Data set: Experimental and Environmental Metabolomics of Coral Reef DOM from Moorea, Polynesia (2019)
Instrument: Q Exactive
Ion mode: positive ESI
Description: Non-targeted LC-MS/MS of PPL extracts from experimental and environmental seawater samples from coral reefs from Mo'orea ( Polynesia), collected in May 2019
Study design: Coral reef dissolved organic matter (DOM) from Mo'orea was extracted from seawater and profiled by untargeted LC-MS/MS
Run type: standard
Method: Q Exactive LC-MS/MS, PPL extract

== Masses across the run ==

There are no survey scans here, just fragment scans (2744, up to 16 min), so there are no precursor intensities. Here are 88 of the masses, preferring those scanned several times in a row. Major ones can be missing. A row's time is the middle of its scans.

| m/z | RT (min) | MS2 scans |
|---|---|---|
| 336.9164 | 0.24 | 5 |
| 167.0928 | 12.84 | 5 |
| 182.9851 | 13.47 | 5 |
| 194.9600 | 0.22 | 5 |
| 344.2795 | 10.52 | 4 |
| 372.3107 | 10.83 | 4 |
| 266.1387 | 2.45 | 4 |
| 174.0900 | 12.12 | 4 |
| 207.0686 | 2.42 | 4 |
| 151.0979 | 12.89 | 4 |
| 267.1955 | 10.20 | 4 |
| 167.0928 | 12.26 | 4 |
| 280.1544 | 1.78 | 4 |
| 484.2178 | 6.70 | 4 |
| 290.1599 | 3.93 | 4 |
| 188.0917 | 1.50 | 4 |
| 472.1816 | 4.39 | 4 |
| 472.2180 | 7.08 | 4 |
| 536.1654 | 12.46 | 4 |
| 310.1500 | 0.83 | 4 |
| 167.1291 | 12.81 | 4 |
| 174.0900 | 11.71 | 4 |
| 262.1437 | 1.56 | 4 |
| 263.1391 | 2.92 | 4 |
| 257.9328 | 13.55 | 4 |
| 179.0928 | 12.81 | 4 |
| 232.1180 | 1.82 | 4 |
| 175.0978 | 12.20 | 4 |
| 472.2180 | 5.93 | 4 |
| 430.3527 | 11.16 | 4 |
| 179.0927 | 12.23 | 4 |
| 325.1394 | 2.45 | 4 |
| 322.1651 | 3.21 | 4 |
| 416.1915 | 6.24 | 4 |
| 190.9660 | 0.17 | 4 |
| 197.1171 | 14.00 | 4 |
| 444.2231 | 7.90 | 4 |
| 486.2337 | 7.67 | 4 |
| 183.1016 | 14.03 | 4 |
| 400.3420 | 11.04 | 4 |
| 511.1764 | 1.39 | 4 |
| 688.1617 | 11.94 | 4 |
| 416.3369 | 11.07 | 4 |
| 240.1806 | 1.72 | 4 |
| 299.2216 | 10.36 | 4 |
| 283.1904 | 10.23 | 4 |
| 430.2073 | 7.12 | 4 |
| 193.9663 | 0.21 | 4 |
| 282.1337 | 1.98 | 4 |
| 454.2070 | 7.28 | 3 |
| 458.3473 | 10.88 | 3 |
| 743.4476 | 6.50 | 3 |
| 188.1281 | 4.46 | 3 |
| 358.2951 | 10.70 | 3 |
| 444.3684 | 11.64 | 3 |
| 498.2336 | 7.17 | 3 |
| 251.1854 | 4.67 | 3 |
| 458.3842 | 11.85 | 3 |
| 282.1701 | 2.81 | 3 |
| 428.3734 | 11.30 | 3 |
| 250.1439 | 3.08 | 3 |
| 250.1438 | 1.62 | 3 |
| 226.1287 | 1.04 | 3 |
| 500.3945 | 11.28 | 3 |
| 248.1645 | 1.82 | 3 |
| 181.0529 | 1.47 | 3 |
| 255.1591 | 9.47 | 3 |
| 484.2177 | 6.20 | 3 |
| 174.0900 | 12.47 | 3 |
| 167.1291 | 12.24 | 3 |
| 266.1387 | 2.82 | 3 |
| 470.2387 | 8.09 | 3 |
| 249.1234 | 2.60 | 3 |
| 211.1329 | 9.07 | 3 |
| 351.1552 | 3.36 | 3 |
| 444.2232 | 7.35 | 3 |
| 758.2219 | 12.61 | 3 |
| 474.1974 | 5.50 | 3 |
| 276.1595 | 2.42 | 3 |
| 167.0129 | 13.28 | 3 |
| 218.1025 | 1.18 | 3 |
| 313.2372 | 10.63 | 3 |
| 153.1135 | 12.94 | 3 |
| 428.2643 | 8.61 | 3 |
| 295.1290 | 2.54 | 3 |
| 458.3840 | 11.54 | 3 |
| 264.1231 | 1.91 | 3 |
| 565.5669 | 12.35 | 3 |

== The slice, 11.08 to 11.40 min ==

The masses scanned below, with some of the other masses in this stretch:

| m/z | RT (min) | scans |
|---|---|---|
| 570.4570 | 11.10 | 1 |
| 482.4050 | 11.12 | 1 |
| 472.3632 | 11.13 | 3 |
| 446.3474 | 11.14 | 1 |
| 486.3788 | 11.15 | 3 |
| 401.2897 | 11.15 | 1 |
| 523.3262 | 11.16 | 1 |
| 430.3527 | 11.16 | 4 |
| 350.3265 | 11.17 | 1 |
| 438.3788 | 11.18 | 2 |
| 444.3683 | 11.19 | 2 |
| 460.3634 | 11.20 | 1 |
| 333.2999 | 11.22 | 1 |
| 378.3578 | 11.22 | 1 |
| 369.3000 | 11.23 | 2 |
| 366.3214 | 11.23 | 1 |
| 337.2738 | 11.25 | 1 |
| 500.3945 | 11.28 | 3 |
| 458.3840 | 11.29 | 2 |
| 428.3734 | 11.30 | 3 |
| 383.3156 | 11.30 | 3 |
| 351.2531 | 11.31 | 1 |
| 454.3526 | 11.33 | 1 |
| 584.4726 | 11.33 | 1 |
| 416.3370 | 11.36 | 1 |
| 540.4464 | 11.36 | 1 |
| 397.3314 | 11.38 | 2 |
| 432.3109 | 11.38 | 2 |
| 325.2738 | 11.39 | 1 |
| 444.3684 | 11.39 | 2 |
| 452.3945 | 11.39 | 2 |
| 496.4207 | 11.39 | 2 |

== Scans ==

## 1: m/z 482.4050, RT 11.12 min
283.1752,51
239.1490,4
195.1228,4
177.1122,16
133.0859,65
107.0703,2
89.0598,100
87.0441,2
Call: C25H56NO7+; most likely C25H52O7 as [M+NH4]+. No structure assigned. Confidence 0.89. Class: Organooxygen compounds.
Annotated peaks: 195.1228 C8H19O5+ | 283.1752 C12H27O7+
Candidates for C25H52O7 [M+NH4]+, with the chance of each: CCCCCCCCCCCCCOCCOCCOCCOCCOCCOCCO: 0.27 | CCCCCCCCCCCC(C)OCCOCCOCCOCCOCCOCCO (in silico): 0.08 | other: 0.65

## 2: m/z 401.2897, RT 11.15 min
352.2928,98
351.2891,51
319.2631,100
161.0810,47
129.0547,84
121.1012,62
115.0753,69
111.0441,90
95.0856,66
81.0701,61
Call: C22H41O6+; most likely C22H40O6 as [M+H]+. No structure assigned. Confidence 0.82.
Annotated peaks: 81.0701 C6H9+ | 95.0856 C7H11+ | 111.0441 C6H7O2+ | 115.0753 C6H11O2+ | 121.1012 C9H13+ | 129.0547 C6H9O3+ | 161.0810 C7H13O4+ | 319.2631 C21H35O2+

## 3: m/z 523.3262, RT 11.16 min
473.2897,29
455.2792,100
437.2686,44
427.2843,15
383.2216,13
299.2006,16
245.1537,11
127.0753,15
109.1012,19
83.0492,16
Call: C29H47O8+; most likely C29H46O8 as [M+H]+. No structure assigned. Confidence 0.89.
Annotated peaks: 83.0492 C5H7O+ | 109.1012 C8H13+ | 127.0753 C7H11O2+ | 245.1537 C16H21O2+ | 299.2006 C20H27O2+ | 427.2843 C27H39O4+ | 437.2686 C28H37O4+ | 455.2792 C28H39O5+ | 473.2897 C28H41O6+

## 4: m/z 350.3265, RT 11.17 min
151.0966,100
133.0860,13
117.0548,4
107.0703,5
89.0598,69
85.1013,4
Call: Tentatively 2-[2-(2-tridecoxyethoxy)ethoxy]ethanol, CCCCCCCCCCCCCOCCOCCOCCO or a related isomer (C19H40O4, [M+NH4]+). Confidence 0.50. Class: Organooxygen compounds.
Annotated peaks: 107.0703 C4H11O3+ | 151.0966 C6H15O4+

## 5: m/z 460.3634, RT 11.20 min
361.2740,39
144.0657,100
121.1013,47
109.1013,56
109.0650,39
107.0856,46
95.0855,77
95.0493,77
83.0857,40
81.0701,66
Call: Best ion formula, uncertain: C25H50NO6+. This scan alone may not settle the call. Confidence 0.79.
Annotated peaks: 81.0701 C6H9+ | 83.0857 C6H11+ | 95.0493 C6H7O+ | 95.0855 C7H11+ | 107.0856 C8H11+ | 109.0650 C7H9O+ | 109.1013 C8H13+ | 121.1013 C9H13+ | 361.2740 C23H37O3+

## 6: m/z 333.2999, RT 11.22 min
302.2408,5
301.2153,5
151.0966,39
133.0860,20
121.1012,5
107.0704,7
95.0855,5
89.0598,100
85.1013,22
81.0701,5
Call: Appears at about the same time as scan 4, and together they fit one molecule, C19H40O4, as [M+NH4]+ there and [M+H]+ here. Tentatively 2-[2-(2-tridecoxyethoxy)ethoxy]ethanol, CCCCCCCCCCCCCOCCOCCOCCO or a related isomer (C19H40O4, [M+H]+). Confidence 0.51. Class: Organooxygen compounds.
Annotated peaks: 81.0701 C6H9+ | 85.1013 C6H13+ | 95.0855 C7H11+ | 107.0704 C4H11O3+ | 121.1012 C9H13+ | 151.0966 C6H15O4+
Candidates for C19H40O4 [M+H]+, with the chance of each: 2-[2-(2-tridecoxyethoxy)ethoxy]ethanol, CCCCCCCCCCCCCOCCOCCOCCO: 0.18 | other: 0.82

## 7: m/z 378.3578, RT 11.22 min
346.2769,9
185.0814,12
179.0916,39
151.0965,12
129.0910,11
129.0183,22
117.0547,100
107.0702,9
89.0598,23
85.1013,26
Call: C21H48NO4+; most likely C21H44O4 as [M+NH4]+. No structure assigned. This scan alone may not settle the call. Confidence 0.83.
Annotated peaks: 85.1013 C6H13+ | 107.0702 C4H11O3+ | 117.0547 C5H9O3+ | 129.0910 C7H13O2+ | 151.0965 C6H15O4+
Candidates for C21H44O4 [M+NH4]+, with the chance of each: 2-[2-(2-pentadecoxyethoxy)ethoxy]ethanol, CCCCCCCCCCCCCCCOCCOCCOCCO: 0.43 | other: 0.57

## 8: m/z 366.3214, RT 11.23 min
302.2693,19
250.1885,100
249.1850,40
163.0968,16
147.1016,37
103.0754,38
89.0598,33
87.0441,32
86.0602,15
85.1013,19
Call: C19H44NO5+; most likely C19H40O5 as [M+NH4]+. No structure assigned. Confidence 0.82. Class: Organooxygen compounds. This scan alone may not settle the call.
Annotated peaks: 85.1013 C6H13+ | 87.0441 C4H7O2+ | 103.0754 C5H11O2+ | 147.1016 C7H15O3+ | 163.0968 C7H15O4+ | 302.2693 C17H36NO3+

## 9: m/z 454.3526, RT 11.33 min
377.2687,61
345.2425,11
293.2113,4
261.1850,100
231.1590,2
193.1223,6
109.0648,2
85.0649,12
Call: Ion formula C26H48NO5+; adduct and structure open. Another ion of the same compound would help confirm this. Much of the strong signal is not assigned to this ion.

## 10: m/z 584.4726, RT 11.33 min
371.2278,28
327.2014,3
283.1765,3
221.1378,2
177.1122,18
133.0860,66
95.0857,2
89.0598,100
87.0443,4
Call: Tentatively CCCCCCCCCCCCCCOCCOCCOCCOCCOCCOCCOCCOCCO or a related isomer (C30H62O9, [M+NH4]+). Confidence 0.60. Class: Organooxygen compounds.
Annotated peaks: 87.0443 C4H7O2+ | 89.0598 C4H9O2+ | 133.0860 C6H13O3+ | 177.1122 C8H17O4+ | 371.2278 C16H35O9+

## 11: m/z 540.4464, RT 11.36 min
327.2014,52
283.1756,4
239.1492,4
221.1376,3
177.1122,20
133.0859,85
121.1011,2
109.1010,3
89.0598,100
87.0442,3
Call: Tentatively CCCCCCCCCCCCCCOCCOCCOCCOCCOCCOCCOCCO or a related isomer (C28H58O8, [M+NH4]+). Confidence 0.60. Class: Organooxygen compounds.
Annotated peaks: 239.1492 C10H23O6+ | 327.2014 C14H31O8+

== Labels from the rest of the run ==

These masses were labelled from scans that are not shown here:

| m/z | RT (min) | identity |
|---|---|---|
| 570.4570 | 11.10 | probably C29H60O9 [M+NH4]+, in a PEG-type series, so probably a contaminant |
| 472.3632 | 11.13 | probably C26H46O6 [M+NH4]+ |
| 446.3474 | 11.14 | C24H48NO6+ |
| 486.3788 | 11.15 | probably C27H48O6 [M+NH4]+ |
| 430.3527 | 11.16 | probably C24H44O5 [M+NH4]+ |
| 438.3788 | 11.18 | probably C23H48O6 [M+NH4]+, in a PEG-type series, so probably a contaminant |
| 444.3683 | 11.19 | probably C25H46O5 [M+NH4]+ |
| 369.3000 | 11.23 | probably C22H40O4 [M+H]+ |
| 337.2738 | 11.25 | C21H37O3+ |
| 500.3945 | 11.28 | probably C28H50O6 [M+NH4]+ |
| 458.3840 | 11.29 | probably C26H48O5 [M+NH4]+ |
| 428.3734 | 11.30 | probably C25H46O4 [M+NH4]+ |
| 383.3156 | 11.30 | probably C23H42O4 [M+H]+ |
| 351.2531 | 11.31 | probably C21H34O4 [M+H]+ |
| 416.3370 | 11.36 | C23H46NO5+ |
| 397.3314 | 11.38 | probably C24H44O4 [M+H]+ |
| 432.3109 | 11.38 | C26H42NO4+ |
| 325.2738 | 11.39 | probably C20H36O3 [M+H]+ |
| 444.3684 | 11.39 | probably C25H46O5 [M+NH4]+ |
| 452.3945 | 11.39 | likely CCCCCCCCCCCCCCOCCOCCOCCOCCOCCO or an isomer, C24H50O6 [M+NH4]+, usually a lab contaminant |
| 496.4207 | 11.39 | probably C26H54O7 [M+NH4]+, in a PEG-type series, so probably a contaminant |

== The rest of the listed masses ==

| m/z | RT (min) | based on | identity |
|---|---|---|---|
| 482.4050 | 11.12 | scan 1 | probably C25H52O7 [M+NH4]+, in a PEG-type series, so probably a contaminant |
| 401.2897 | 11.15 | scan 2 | probably C22H40O6 [M+H]+ |
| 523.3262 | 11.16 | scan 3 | probably C29H46O8 [M+H]+ |
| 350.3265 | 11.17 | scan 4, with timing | probably [M+NH4]+ of the molecule that gives 333.2999 (tentatively 2-[2-(2-tridecoxyethoxy)ethoxy]ethanol or an isomer), usually a lab contaminant |
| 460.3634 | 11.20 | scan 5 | tentatively C25H50NO6+ |
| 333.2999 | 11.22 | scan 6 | tentatively 2-[2-(2-tridecoxyethoxy)ethoxy]ethanol or an isomer, C19H40O4 [M+H]+, usually a lab contaminant |
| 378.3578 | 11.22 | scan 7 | probably C21H44O4 [M+NH4]+ |
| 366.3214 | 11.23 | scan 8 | probably C19H40O5 [M+NH4]+, in a PEG-type series, so probably a contaminant |
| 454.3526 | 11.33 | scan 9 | probably C26H48NO5+ (the spectrum may be mixed) |
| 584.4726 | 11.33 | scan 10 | tentatively CCCCCCCCCCCCCCOCCOCCOCCOCCOCCOCCOCCOCCO or an isomer, C30H62O9 [M+NH4]+, usually a lab contaminant |
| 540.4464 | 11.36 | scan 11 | tentatively CCCCCCCCCCCCCCOCCOCCOCCOCCOCCOCCOCCO or an isomer, C28H58O8 [M+NH4]+, usually a lab contaminant |

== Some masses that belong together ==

- At 11.22 min, 2 masses probably come from one molecule, tentatively 2-[2-(2-tridecoxyethoxy)ethoxy]ethanol or an isomer (C19H40O4), usually a lab contaminant: 333.2999 [M+H]+ and 350.3265 [M+NH4]+.